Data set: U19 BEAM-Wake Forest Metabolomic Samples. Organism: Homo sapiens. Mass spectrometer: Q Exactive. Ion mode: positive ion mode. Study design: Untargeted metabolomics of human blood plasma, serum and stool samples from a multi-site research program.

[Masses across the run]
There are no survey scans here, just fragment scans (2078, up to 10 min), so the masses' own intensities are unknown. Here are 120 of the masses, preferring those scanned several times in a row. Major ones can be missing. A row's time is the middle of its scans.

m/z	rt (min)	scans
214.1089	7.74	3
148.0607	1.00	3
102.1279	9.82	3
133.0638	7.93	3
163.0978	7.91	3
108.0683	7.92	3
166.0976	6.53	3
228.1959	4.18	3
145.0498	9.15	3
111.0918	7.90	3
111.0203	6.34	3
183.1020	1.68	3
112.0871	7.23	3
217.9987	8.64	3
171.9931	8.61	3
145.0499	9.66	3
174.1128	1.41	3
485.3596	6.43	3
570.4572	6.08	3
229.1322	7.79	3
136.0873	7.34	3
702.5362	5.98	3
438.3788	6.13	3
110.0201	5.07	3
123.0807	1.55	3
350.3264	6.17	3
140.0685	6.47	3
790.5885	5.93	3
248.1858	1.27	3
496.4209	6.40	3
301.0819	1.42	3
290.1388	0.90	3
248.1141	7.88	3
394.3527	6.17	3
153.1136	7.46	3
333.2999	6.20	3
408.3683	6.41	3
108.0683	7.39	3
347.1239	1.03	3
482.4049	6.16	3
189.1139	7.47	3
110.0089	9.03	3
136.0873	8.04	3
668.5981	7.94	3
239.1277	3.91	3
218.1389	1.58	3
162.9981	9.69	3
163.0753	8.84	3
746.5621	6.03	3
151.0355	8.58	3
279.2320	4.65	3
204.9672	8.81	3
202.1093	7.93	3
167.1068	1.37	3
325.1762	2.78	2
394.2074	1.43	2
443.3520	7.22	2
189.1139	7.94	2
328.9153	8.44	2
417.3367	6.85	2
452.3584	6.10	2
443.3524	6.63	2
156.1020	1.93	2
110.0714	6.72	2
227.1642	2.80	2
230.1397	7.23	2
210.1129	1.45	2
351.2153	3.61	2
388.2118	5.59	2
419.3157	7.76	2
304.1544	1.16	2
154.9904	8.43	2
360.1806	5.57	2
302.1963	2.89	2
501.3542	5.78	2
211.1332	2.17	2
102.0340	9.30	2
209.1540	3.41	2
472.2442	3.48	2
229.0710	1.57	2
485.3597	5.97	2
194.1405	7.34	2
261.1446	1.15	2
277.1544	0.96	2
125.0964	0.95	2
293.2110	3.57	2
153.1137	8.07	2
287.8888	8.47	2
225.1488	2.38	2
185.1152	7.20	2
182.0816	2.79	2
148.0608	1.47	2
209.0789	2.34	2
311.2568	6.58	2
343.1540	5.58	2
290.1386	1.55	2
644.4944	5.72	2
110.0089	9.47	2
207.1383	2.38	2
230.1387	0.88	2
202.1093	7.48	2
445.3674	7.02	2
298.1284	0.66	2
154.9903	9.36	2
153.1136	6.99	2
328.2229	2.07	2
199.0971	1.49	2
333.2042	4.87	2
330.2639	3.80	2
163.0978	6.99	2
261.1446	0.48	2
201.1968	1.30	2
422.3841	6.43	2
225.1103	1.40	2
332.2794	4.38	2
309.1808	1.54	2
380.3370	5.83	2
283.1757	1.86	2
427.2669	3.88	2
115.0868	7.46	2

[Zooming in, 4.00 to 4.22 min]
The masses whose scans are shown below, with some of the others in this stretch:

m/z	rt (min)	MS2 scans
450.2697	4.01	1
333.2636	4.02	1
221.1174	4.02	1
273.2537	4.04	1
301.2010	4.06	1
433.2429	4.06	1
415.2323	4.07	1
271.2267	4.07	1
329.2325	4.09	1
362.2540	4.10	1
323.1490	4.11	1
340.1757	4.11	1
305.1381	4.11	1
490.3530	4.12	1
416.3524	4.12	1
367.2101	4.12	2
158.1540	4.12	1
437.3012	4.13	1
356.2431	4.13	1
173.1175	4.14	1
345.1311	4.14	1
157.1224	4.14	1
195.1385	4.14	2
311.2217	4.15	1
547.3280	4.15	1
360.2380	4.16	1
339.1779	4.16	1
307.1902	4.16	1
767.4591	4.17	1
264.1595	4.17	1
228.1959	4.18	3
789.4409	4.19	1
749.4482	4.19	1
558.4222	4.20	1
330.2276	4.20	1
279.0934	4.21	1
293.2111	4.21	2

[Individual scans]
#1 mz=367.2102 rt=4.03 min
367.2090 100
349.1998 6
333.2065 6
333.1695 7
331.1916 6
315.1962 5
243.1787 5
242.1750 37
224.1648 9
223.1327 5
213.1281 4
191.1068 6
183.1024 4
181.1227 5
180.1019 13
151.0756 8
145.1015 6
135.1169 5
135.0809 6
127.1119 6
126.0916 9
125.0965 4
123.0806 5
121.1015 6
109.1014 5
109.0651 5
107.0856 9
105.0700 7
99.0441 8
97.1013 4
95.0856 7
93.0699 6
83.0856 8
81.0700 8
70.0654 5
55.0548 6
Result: Neutral losses: H2O to 349.1998. Fragments with one fitting formula: 145.1015 C11H13+, 135.1169 C10H15+, 135.0809 C9H11O+, 127.1119 C8H15O+, 126.0916 C7H12NO+, 125.0965 C8H13O+, 123.0806 C8H11O+, 121.1015 C9H13+, 109.1014 C8H13+, 109.0651 C7H9O+, 107.0856 C8H11+, 105.0700 C8H9+, 99.0441 C5H7O2+, 97.1013 C7H13+, 95.0856 C7H11+, 93.0699 C7H9+, 83.0856 C6H11+, 81.0700 C6H9+, 70.0654 C4H8N+, 55.0548 C4H7+.

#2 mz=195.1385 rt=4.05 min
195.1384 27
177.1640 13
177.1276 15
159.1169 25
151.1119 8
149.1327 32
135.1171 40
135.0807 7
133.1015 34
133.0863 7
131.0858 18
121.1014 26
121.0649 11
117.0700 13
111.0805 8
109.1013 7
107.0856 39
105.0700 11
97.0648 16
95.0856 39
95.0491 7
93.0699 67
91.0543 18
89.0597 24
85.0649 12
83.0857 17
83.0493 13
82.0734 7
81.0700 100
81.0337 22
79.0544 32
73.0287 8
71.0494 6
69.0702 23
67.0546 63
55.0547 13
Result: Ion formula C12H19O2+; adduct and structure open. Confidence 1.00.
Peaks:
  55.0547 = C4H7+ (C8H12O2 lost)
  67.0546 = C5H7+ (C7H12O2 lost)
  69.0702 = C5H9+ (C7H10O2 lost)
  71.0494 = C4H7O+ (C8H12O lost)
  73.0287 = C3H5O2+ (C9H14 lost)
  79.0544 = C6H7+ (C6H12O2 lost)
  81.0337 = C5H5O+ (C7H14O lost)
  81.0700 = C6H9+ (C6H10O2 lost)
  83.0493 = C5H7O+ (C7H12O lost)
  83.0857 = C6H11+ (C6H8O2 lost)
  85.0649 = C5H9O+ (C7H10O lost)
  91.0543 = C7H7+ (C5H12O2 lost)
  93.0699 = C7H9+ (C5H10O2 lost)
  95.0491 = C6H7O+ (C6H12O lost)
  95.0856 = C7H11+ (C5H8O2 lost)
  97.0648 = C6H9O+ (C6H10O lost)
  105.0700 = C8H9+ (C4H10O2 lost)
  107.0856 = C8H11+ (C4H8O2 lost)
  109.1013 = C8H13+ (C4H6O2 lost)
  111.0805 = C7H11O+ (C5H8O lost)
  117.0700 = C9H9+
  121.0649 = C8H9O+ (C4H10O lost)
  121.1014 = C9H13+ (C3H6O2 lost)
  131.0858 = C10H11+
  133.1015 = C10H13+ (C2H6O2 lost)
  135.0807 = C9H11O+ (C3H8O lost)
  135.1171 = C10H15+ (C2H4O2 lost)
  149.1327 = C11H17+ (CH2O2 lost)
  151.1119 = C10H15O+ (C2H4O lost)
  159.1169 = C12H15+ (2 H2O lost)
  177.1276 = C12H17O+ (H2O lost)
  195.1384 = C12H19O2+ precursor

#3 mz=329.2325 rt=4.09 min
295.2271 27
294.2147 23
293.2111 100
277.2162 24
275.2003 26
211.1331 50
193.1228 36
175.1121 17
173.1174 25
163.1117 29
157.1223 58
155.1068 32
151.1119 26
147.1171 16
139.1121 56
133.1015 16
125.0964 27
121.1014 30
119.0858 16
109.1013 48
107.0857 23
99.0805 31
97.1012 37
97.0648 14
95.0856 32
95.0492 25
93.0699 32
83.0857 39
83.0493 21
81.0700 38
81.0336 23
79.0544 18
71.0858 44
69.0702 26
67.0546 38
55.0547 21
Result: Ion C18H33O5+, likely [M+H]+ of C18H32O5; structure open. Confidence 0.83.
Peaks:
  55.0547 = C4H7+
  67.0546 = C5H7+
  69.0702 = C5H9+
  71.0858 = C5H11+
  79.0544 = C6H7+
  81.0336 = C5H5O+
  81.0700 = C6H9+
  83.0493 = C5H7O+
  83.0857 = C6H11+
  93.0699 = C7H9+
  95.0492 = C6H7O+
  95.0856 = C7H11+
  97.0648 = C6H9O+
  97.1012 = C7H13+
  99.0805 = C6H11O+
  107.0857 = C8H11+
  109.1013 = C8H13+
  119.0858 = C9H11+
  121.1014 = C9H13+
  125.0964 = C8H13O+
  133.1015 = C10H13+
  139.1121 = C9H15O+ (C9H18O4 lost)
  147.1171 = C11H15+
  151.1119 = C10H15O+ (C8H18O4 lost)
  155.1068 = C9H15O2+ (C9H18O3 lost)
  157.1223 = C9H17O2+ (C9H16O3 lost)
  163.1117 = C11H15O+
  173.1174 = C9H17O3+ (C9H16O2 lost)
  175.1121 = C12H15O+
  211.1331 = C12H19O3+ (C6H14O2 lost)
  275.2003 = C18H27O2+ (3 H2O lost)
  293.2111 = C18H29O3+ (2 H2O lost)

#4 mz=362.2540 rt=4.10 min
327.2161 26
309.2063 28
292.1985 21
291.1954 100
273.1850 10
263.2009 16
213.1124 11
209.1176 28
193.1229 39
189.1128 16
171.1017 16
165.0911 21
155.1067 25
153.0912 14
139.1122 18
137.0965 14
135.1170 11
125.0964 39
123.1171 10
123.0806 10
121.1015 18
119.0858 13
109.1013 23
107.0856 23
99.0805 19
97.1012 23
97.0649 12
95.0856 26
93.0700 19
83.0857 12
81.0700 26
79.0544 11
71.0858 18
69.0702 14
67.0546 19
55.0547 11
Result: Ion C18H36NO6+, likely [M+NH4]+ of C18H32O6; structure open. Confidence 0.98.
Peaks:
  55.0547 = C4H7+
  67.0546 = C5H7+
  69.0702 = C5H9+
  71.0858 = C5H11+
  79.0544 = C6H7+
  81.0700 = C6H9+
  83.0857 = C6H11+
  93.0700 = C7H9+
  95.0856 = C7H11+
  97.0649 = C6H9O+
  97.1012 = C7H13+
  99.0805 = C6H11O+
  107.0856 = C8H11+
  109.1013 = C8H13+
  119.0858 = C9H11+
  121.1015 = C9H13+
  123.0806 = C8H11O+
  123.1171 = C9H15+
  125.0964 = C8H13O+
  135.1170 = C10H15+
  137.0965 = C9H13O+
  139.1122 = C9H15O+
  153.0912 = C9H13O2+
  155.1067 = C9H15O2+
  165.0911 = C10H13O2+
  171.1017 = C9H15O3+ (C9H21NO3 lost)
  189.1128 = C9H17O4+ (C9H19NO2 lost)
  193.1229 = C12H17O2+
  263.2009 = C17H27O2+
  273.1850 = C18H25O2+
  291.1954 = C18H27O3+
  309.2063 = C18H29O4+ (2 H2O + NH3 lost)
  327.2161 = C18H31O5+ (H2O + NH3 lost)

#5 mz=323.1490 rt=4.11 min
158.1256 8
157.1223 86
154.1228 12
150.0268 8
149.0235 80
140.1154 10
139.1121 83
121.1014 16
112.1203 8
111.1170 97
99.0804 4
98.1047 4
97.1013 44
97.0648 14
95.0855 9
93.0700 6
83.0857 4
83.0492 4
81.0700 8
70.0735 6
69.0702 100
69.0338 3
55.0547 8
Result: Ion C17H23O6+, likely [M+H]+ of C17H22O6; structure open. Confidence 0.99.
Peaks:
  55.0547 = C4H7+
  69.0702 = C5H9+
  81.0700 = C6H9+
  83.0857 = C6H11+
  93.0700 = C7H9+
  95.0855 = C7H11+
  97.0648 = C6H9O+
  97.1013 = C7H13+
  99.0804 = C6H11O+
  111.1170 = C8H15+
  121.1014 = C9H13+
  139.1121 = C9H15O+ (C8H8O5 lost)
  149.0235 = C8H5O3+ (C9H18O3 lost)
  157.1223 = C9H17O2+ (C8H6O4 lost)
Ranked candidates for C17H22O6 [M+H]+:
  mono(6-carboxy-2-methylheptyl) phthalate, CC(CCCC(C)C(=O)O)COC(=O)c1ccccc1C(=O)O (8%)
  Mono-carboxy isooctyl phthalate, CC(CCCCCCC(=O)O)OC(=O)c1ccccc1C(=O)O (4%)
  something else (88%)

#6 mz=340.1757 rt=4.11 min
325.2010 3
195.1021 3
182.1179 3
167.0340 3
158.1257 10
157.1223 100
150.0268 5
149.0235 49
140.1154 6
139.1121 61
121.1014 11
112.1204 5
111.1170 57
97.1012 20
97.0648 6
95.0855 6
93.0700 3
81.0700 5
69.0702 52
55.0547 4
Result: Comes out with scan 5, and the two masses fit one molecule, C17H22O6, as [M+H]+ there and [M+NH4]+ here. So this ion is probably C17H26NO6+.
Peaks:
  69.0702 = C5H9+
  81.0700 = C6H9+
  95.0855 = C7H11+
  97.0648 = C6H9O+
  97.1012 = C7H13+
  111.1170 = C8H15+
  121.1014 = C9H13+
  139.1121 = C9H15O+
  149.0235 = C8H5O3+ (C9H21NO3 lost)
  157.1223 = C9H17O2+ (C8H9NO4 lost)
Ranked candidates for C17H22O6 [M+NH4]+:
  mono(6-carboxy-2-methylheptyl) phthalate, CC(CCCC(C)C(=O)O)COC(=O)c1ccccc1C(=O)O (41%)
  Mono-carboxy isooctyl phthalate, CC(CCCCCCC(=O)O)OC(=O)c1ccccc1C(=O)O (15%)
  2-(7-carboxy-4-methylheptoxy)carbonylbenzoic acid, CC(CCCOC(=O)c1ccccc1C(=O)O)CCCC(=O)O (8%)
  2-(5-carboxy-2-ethylhexoxy)carbonylbenzoic acid, CCC(CCC(C)C(=O)O)COC(=O)c1ccccc1C(=O)O (6%)
  2-(6-carboxy-2-ethylhexoxy)carbonylbenzoic acid, CCC(CCCCC(=O)O)COC(=O)c1ccccc1C(=O)O (3%)
  something else (27%)

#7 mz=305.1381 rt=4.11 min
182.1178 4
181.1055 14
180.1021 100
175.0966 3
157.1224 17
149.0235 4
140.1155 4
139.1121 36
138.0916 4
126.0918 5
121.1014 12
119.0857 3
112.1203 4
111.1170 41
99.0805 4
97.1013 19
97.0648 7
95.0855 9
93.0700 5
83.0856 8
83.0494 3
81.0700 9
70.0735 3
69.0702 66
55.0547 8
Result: Comes out with scan 5, and together they fit one molecule, C17H22O6, as [M+H]+ there and [M+H-H2O]+ here. So this ion is probably C17H21O5+.
Peaks:
  55.0547 = C4H7+
  69.0702 = C5H9+
  81.0700 = C6H9+
  83.0856 = C6H11+
  93.0700 = C7H9+
  95.0855 = C7H11+
  97.0648 = C6H9O+
  97.1013 = C7H13+
  99.0805 = C6H11O+
  111.1170 = C8H15+ (C9H6O5 lost)
  121.1014 = C9H13+ (C8H8O5 lost)
  139.1121 = C9H15O+ (C8H6O4 lost)
  149.0235 = C8H5O3+ (C9H16O2 lost)
  157.1224 = C9H17O2+ (C8H4O3 lost)

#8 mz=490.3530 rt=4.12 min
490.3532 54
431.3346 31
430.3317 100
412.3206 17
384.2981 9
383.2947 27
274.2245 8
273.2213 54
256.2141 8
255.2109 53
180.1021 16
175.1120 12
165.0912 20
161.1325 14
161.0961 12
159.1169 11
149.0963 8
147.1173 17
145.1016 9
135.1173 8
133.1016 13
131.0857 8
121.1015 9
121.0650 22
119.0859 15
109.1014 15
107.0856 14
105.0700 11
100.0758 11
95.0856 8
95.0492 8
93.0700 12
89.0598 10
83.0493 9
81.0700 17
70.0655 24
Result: Ion formula C29H48NO5+; adduct and structure open. Confidence 1.00. Class: Steroids and steroid derivatives.
Peaks:
  70.0655 = C4H8N+
  81.0700 = C6H9+
  83.0493 = C5H7O+
  93.0700 = C7H9+
  95.0492 = C6H7O+
  95.0856 = C7H11+
  100.0758 = C5H10NO+
  105.0700 = C8H9+
  107.0856 = C8H11+
  109.1014 = C8H13+
  119.0859 = C9H11+
  121.0650 = C8H9O+
  121.1015 = C9H13+
  131.0857 = C10H11+
  133.1016 = C10H13+
  135.1173 = C10H15+
  145.1016 = C11H13+
  147.1173 = C11H15+
  149.0963 = C10H13O+
  159.1169 = C12H15+
  161.0961 = C11H13O+
  161.1325 = C12H17+
  165.0912 = C10H13O2+
  175.1120 = C12H15O+
  180.1021 = C10H14NO2+
  255.2109 = C19H27+
  273.2213 = C19H29O+
  383.2947 = C26H39O2+ (C3H9NO3 lost)
  412.3206 = C27H42NO2+ (C2H6O3 lost)
  430.3317 = C27H44NO3+ (C2H4O2 lost)
  490.3532 = C29H48NO5+ precursor

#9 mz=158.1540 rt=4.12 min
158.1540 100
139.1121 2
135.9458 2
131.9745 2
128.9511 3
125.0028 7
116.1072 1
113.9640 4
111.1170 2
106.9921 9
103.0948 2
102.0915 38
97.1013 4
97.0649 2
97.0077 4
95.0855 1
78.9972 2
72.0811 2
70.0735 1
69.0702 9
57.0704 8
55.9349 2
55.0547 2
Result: Ion formula C9H20NO+; adduct and structure open. Confidence 1.00.
Peaks:
  55.0547 = C4H7+ (C5H13NO lost)
  57.0704 = C4H9+ (C5H11NO lost)
  69.0702 = C5H9+ (C4H11NO lost)
  72.0811 = C4H10N+ (C5H10O lost)
  97.1013 = C7H13+ (C2H7NO lost)
  102.0915 = C5H12NO+ (C4H8 lost)
  111.1170 = C8H15+ (CH5NO lost)
  158.1540 = C9H20NO+ precursor

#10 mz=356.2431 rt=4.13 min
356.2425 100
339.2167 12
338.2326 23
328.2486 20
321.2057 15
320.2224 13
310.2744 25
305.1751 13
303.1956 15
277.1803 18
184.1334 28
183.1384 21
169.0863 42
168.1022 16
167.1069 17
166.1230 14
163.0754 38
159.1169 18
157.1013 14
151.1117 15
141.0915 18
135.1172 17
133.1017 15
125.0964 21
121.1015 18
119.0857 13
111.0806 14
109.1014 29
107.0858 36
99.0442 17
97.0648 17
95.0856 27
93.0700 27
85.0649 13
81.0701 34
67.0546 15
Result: Ion formula C19H34NO5+; adduct and structure open. Confidence 0.99.
Peaks:
  67.0546 = C5H7+
  81.0701 = C6H9+
  85.0649 = C5H9O+
  93.0700 = C7H9+
  95.0856 = C7H11+
  97.0648 = C6H9O+
  99.0442 = C5H7O2+
  107.0858 = C8H11+
  109.1014 = C8H13+
  111.0806 = C7H11O+
  119.0857 = C9H11+
  121.1015 = C9H13+
  125.0964 = C8H13O+
  133.1017 = C10H13+
  135.1172 = C10H15+
  141.0915 = C8H13O2+
  151.1117 = C10H15O+
  157.1013 = C12H13+
  159.1169 = C12H15+
  163.0754 = C10H11O2+
  166.1230 = C10H16NO+ (C9H18O4 lost)
  167.1069 = C10H15O2+ (C9H19NO3 lost)
  168.1022 = C9H14NO2+ (C10H20O3 lost)
  169.0863 = C9H13O3+ (C10H21NO2 lost)
  183.1384 = C11H19O2+ (C8H15NO3 lost)
  184.1334 = C10H18NO2+ (C9H16O3 lost)
  277.1803 = C17H25O3+
  303.1956 = C19H27O3+ (2 H2O + NH3 lost)
  320.2224 = C19H30NO3+ (2 H2O lost)
  321.2057 = C19H29O4+ (H2O + NH3 lost)
  328.2486 = C18H34NO4+ (CO lost)
  338.2326 = C19H32NO4+ (H2O lost)
  339.2167 = C19H31O5+ (NH3 lost)
  356.2425 = C19H34NO5+ precursor

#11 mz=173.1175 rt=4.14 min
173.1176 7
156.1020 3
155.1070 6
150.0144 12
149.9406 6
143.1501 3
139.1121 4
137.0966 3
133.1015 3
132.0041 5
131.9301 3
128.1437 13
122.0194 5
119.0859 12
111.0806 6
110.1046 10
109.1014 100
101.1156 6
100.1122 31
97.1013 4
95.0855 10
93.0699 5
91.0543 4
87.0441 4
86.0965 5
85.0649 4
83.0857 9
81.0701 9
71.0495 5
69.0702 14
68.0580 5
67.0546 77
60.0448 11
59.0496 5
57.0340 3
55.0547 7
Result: Ion C9H17O3+, likely [M+H]+ of C9H16O3; structure open. Confidence 0.94.
Peaks:
  55.0547 = C4H7+ (C5H10O3 lost)
  59.0496 = C3H7O+ (C6H10O2 lost)
  67.0546 = C5H7+ (C4H10O3 lost)
  69.0702 = C5H9+ (C4H8O3 lost)
  71.0495 = C4H7O+ (C5H10O2 lost)
  81.0701 = C6H9+ (C3H8O3 lost)
  83.0857 = C6H11+ (C3H6O3 lost)
  87.0441 = C4H7O2+ (C5H10O lost)
  93.0699 = C7H9+
  95.0855 = C7H11+ (C2H6O3 lost)
  109.1014 = C8H13+ (CH2O2 + H2O lost)
  111.0806 = C7H11O+ (C2H6O2 lost)
  119.0859 = C9H11+ (3 H2O lost)
  155.1070 = C9H15O2+ (H2O lost)
  173.1176 = C9H17O3+ precursor

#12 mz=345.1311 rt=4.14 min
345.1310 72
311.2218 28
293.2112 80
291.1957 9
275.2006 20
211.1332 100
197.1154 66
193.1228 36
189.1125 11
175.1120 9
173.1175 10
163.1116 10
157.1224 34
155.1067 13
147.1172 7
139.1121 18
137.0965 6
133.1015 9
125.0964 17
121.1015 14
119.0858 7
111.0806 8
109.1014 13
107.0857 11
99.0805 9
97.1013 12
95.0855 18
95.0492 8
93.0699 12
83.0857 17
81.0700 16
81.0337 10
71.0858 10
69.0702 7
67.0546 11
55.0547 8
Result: Elutes with scan 5, and the two masses fit one molecule, C17H22O6, as [M+H]+ there and [M+Na]+ here. So this ion is probably C17H22NaO6+.
Peaks:
  55.0547 = C4H7+
  67.0546 = C5H7+
  69.0702 = C5H9+
  71.0858 = C5H11+
  81.0337 = C5H5O+
  81.0700 = C6H9+
  83.0857 = C6H11+
  93.0699 = C7H9+
  95.0492 = C6H7O+
  95.0855 = C7H11+
  97.1013 = C7H13+
  99.0805 = C6H11O+
  107.0857 = C8H11+
  109.1014 = C8H13+
  111.0806 = C7H11O+
  119.0858 = C9H11+
  121.1015 = C9H13+
  125.0964 = C8H13O+
  133.1015 = C10H13+
  137.0965 = C9H13O+
  139.1121 = C9H15O+
  147.1172 = C11H15+ (C6H7NaO6 lost)
  155.1067 = C9H15O2+ (C8H7NaO4 lost)
  157.1224 = C9H17O2+ (C8H5NaO4 lost)
  163.1116 = C11H15O+ (C6H7NaO5 lost)
  173.1175 = C9H17O3+ (C8H5NaO3 lost)
  175.1120 = C12H15O+ (C5H7NaO5 lost)
  189.1125 = C9H17O4+ (C8H5NaO2 lost)
  193.1228 = C12H17O2+ (C5H5NaO4 lost)
  197.1154 = C9H18NaO3+ (C8H4O3 lost)
  211.1332 = C12H19O3+ (C5H3NaO3 lost)
  345.1310 = C17H22NaO6+ precursor

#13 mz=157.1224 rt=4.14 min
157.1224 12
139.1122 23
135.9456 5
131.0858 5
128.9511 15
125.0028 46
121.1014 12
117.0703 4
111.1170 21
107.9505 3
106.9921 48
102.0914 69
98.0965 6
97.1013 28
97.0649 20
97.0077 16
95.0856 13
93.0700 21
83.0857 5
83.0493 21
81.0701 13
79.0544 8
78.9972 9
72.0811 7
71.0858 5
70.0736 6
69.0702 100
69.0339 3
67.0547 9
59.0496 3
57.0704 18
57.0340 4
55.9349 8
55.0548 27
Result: Neutral losses: H2O to 139.1122, 2 H2O to 121.1014, CH2O2 to 111.1170, C2H4O2 to 97.1013. Fragments with one fitting formula: 139.1122 C9H15O+, 111.1170 C8H15+, 102.0914 C5H12NO+, 98.0965 C6H12N+, 97.1013 C7H13+, 97.0649 C6H9O+, 95.0856 C7H11+, 83.0493 C5H7O+, 81.0701 C6H9+, 71.0858 C5H11+, 69.0702 C5H9+, 67.0547 C5H7+, 57.0704 C4H9+, 55.0548 C4H7+.

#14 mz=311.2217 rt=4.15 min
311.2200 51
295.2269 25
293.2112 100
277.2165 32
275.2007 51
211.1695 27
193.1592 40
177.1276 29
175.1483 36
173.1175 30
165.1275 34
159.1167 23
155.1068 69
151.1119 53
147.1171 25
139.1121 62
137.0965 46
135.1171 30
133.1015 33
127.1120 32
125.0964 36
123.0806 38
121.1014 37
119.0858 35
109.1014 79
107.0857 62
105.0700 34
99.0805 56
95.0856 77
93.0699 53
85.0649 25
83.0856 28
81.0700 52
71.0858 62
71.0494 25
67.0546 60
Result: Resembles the [M+H-H2O]+ spectrum of 8-hydroxy-8-(3-octyloxiran-2-yl)octanoic acid (CCCCCCCCC1OC1C(O)CCCCCCC(=O)O, m/z 297.2424); the precursor differs by +O -H2. (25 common, 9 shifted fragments) That gives C18H31O4+. The scaffold is a hypothesis.
Peaks:
  67.0546 = C5H7+
  71.0494 = C4H7O+
  71.0858 = C5H11+
  81.0700 = C6H9+
  83.0856 = C6H11+
  85.0649 = C5H9O+
  93.0699 = C7H9+
  95.0856 = C7H11+
  99.0805 = C6H11O+
  105.0700 = C8H9+
  107.0857 = C8H11+
  109.1014 = C8H13+
  119.0858 = C9H11+ (C9H20O4 lost)
  121.1014 = C9H13+ (C9H18O4 lost)
  123.0806 = C8H11O+ (C10H20O3 lost)
  125.0964 = C8H13O+ (C10H18O3 lost)
  135.1171 = C10H15+ (C8H16O4 lost)
  137.0965 = C9H13O+ (C9H18O3 lost)
  147.1171 = C11H15+ (C7H16O4 lost)
  151.1119 = C10H15O+ (C8H16O3 lost)
  155.1068 = C9H15O2+ (C9H16O2 lost)
  159.1167 = C12H15+
  165.1275 = C11H17O+ (C7H14O3 lost)
  275.2007 = C18H27O2+ (2 H2O lost)
  293.2112 = C18H29O3+ (H2O lost)
  311.2200 = C18H31O4+ precursor

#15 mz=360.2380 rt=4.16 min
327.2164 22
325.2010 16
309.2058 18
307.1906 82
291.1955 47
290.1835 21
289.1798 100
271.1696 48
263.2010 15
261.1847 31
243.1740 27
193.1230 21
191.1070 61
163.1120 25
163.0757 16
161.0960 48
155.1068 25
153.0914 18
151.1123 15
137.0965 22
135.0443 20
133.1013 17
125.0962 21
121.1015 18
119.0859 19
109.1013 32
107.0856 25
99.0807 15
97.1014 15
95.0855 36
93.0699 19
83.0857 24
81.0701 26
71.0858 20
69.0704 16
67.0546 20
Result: Ion C18H34NO6+, likely [M+NH4]+ of C18H30O6; structure open. Confidence 0.98.
Peaks:
  67.0546 = C5H7+
  69.0704 = C5H9+
  71.0858 = C5H11+
  81.0701 = C6H9+
  83.0857 = C6H11+
  93.0699 = C7H9+
  95.0855 = C7H11+
  97.1014 = C7H13+
  99.0807 = C6H11O+
  107.0856 = C8H11+
  109.1013 = C8H13+
  119.0859 = C9H11+
  121.1015 = C9H13+
  125.0962 = C8H13O+
  133.1013 = C10H13+
  135.0443 = C8H7O2+
  137.0965 = C9H13O+
  151.1123 = C10H15O+
  153.0914 = C9H13O2+
  155.1068 = C9H15O2+
  161.0960 = C11H13O+
  163.0757 = C10H11O2+
  163.1120 = C11H15O+
  191.1070 = C12H15O2+
  193.1230 = C12H17O2+
  243.1740 = C17H23O+
  261.1847 = C17H25O2+
  263.2010 = C17H27O2+
  271.1696 = C18H23O2+
  289.1798 = C18H25O3+
  307.1906 = C18H27O4+ (2 H2O + NH3 lost)
  325.2010 = C18H29O5+ (H2O + NH3 lost)

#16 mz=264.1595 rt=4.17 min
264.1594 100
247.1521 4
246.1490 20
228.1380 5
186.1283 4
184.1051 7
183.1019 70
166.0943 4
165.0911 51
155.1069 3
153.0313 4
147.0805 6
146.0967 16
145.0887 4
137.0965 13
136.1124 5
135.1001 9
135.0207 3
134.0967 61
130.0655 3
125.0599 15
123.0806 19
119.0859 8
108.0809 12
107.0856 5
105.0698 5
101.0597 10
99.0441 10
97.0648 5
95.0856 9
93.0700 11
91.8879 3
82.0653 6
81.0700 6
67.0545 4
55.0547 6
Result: Ion formula C15H22NO3+; adduct and structure open. Confidence 0.99.
Peaks:
  55.0547 = C4H7+
  67.0545 = C5H7+ (C10H15NO3 lost)
  81.0700 = C6H9+ (C9H13NO3 lost)
  82.0653 = C5H8N+ (C10H14O3 lost)
  93.0700 = C7H9+ (C8H13NO3 lost)
  95.0856 = C7H11+ (C8H11NO3 lost)
  97.0648 = C6H9O+ (C9H13NO2 lost)
  99.0441 = C5H7O2+ (C10H15NO lost)
  101.0597 = C5H9O2+ (C10H13NO lost)
  105.0698 = C8H9+ (C7H13NO3 lost)
  107.0856 = C8H11+ (C7H11NO3 lost)
  108.0809 = C7H10N+ (C8H12O3 lost)
  119.0859 = C9H11+ (C6H11NO3 lost)
  123.0806 = C8H11O+ (C7H11NO2 lost)
  125.0599 = C7H9O2+ (C8H13NO lost)
  130.0655 = C9H8N+ (C6H14O3 lost)
  134.0967 = C9H12N+ (C6H10O3 lost)
  136.1124 = C9H14N+ (C6H8O3 lost)
  137.0965 = C9H13O+ (C6H9NO2 lost)
  146.0967 = C10H12N+ (C5H10O3 lost)
  147.0805 = C10H11O+ (C5H11NO2 lost)
  155.1069 = C9H15O2+ (C6H7NO lost)
  165.0911 = C10H13O2+ (C5H9NO lost)
  183.1019 = C10H15O3+ (C5H7N lost)
  186.1283 = C13H16N+ (C2H6O3 lost)
  228.1380 = C15H18NO+ (2 H2O lost)
  246.1490 = C15H20NO2+ (H2O lost)
  264.1594 = C15H22NO3+ precursor

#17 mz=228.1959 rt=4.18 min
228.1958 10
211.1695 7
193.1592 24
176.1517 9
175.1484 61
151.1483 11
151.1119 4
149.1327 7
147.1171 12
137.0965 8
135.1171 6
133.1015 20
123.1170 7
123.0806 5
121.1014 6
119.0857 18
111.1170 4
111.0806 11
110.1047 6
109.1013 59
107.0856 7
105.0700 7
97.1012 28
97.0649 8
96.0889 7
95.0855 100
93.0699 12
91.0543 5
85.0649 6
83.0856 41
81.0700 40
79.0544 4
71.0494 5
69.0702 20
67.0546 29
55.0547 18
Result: Ion formula C13H26NO2+; adduct and structure open. Confidence 1.00. Class: Fatty Acyls.
Peaks:
  55.0547 = C4H7+ (C9H19NO2 lost)
  67.0546 = C5H7+ (C8H19NO2 lost)
  69.0702 = C5H9+ (C8H17NO2 lost)
  71.0494 = C4H7O+ (C9H19NO lost)
  81.0700 = C6H9+ (C7H17NO2 lost)
  83.0856 = C6H11+ (C7H15NO2 lost)
  85.0649 = C5H9O+ (C8H17NO lost)
  91.0543 = C7H7+
  93.0699 = C7H9+
  95.0855 = C7H11+ (C6H15NO2 lost)
  97.0649 = C6H9O+ (C7H17NO lost)
  97.1012 = C7H13+ (C6H13NO2 lost)
  105.0700 = C8H9+
  107.0856 = C8H11+
  109.1013 = C8H13+ (C5H13NO2 lost)
  111.0806 = C7H11O+ (C6H15NO lost)
  111.1170 = C8H15+ (C5H11NO2 lost)
  119.0857 = C9H11+
  121.1014 = C9H13+
  123.0806 = C8H11O+
  123.1170 = C9H15+ (C4H11NO2 lost)
  133.1015 = C10H13+
  135.1171 = C10H15+
  147.1171 = C11H15+
  149.1327 = C11H17+
  151.1483 = C11H19+ (C2H7NO2 lost)
  175.1484 = C13H19+ (2 H2O + NH3 lost)
  193.1592 = C13H21O+ (H2O + NH3 lost)
  211.1695 = C13H23O2+ (NH3 lost)
  228.1958 = C13H26NO2+ precursor

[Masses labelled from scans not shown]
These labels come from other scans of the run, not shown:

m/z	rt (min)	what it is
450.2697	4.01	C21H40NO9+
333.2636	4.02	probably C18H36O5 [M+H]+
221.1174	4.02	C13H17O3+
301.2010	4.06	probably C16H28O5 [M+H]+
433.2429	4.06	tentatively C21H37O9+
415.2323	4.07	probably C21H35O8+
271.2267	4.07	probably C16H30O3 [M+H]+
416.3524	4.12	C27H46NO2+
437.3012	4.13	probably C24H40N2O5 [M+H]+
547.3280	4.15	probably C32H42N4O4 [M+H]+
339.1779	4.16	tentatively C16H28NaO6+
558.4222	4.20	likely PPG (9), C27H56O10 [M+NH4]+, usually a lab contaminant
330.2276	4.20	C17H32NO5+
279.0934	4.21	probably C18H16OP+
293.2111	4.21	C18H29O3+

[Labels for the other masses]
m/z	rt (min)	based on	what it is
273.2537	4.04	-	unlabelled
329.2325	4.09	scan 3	probably C18H32O5 [M+H]+
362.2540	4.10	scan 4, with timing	probably [2M+NH4]+ of the molecule that gives 173.1175 (C9H16O3)
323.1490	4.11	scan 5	probably C17H22O6 [M+H]+
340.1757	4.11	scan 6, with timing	probably [M+NH4]+ of the molecule that gives 323.1490 (C17H22O6)
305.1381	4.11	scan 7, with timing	probably [M+H-H2O]+ of the molecule that gives 323.1490 (C17H22O6)
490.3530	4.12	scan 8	C29H48NO5+
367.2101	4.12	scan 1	unlabelled
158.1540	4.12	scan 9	C9H20NO+
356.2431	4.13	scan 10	C19H34NO5+
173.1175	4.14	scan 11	probably C9H16O3 [M+H]+
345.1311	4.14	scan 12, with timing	probably [M+Na]+ of the molecule that gives 323.1490 (C17H22O6)
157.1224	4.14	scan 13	unlabelled
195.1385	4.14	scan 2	C12H19O2+
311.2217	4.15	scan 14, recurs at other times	C18H31O4+ (perhaps background, or a peak's tail)
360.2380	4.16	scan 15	probably C18H30O6 [M+NH4]+
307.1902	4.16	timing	probably [M+H-2H2O]+ of the molecule that gives 360.2380 (C18H30O6)
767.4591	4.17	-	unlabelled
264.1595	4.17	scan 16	C15H22NO3+
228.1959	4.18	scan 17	C13H26NO2+
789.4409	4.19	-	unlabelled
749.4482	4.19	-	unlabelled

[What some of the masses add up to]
- At 4.11 min, 4 masses probably come from one molecule, C17H22O6: 323.1490 [M+H]+, 345.1311 [M+Na]+, 340.1757 [M+NH4]+ and 305.1381 [M+H-H2O]+.
- At 4.14 min, 2 masses probably come from one molecule, C9H16O3: 173.1175 [M+H]+ and 362.2540 [2M+NH4]+.
- At 4.16 min, 2 masses probably come from one molecule, C18H30O6: 360.2380 [M+NH4]+ and 307.1902 [M+H-2H2O]+.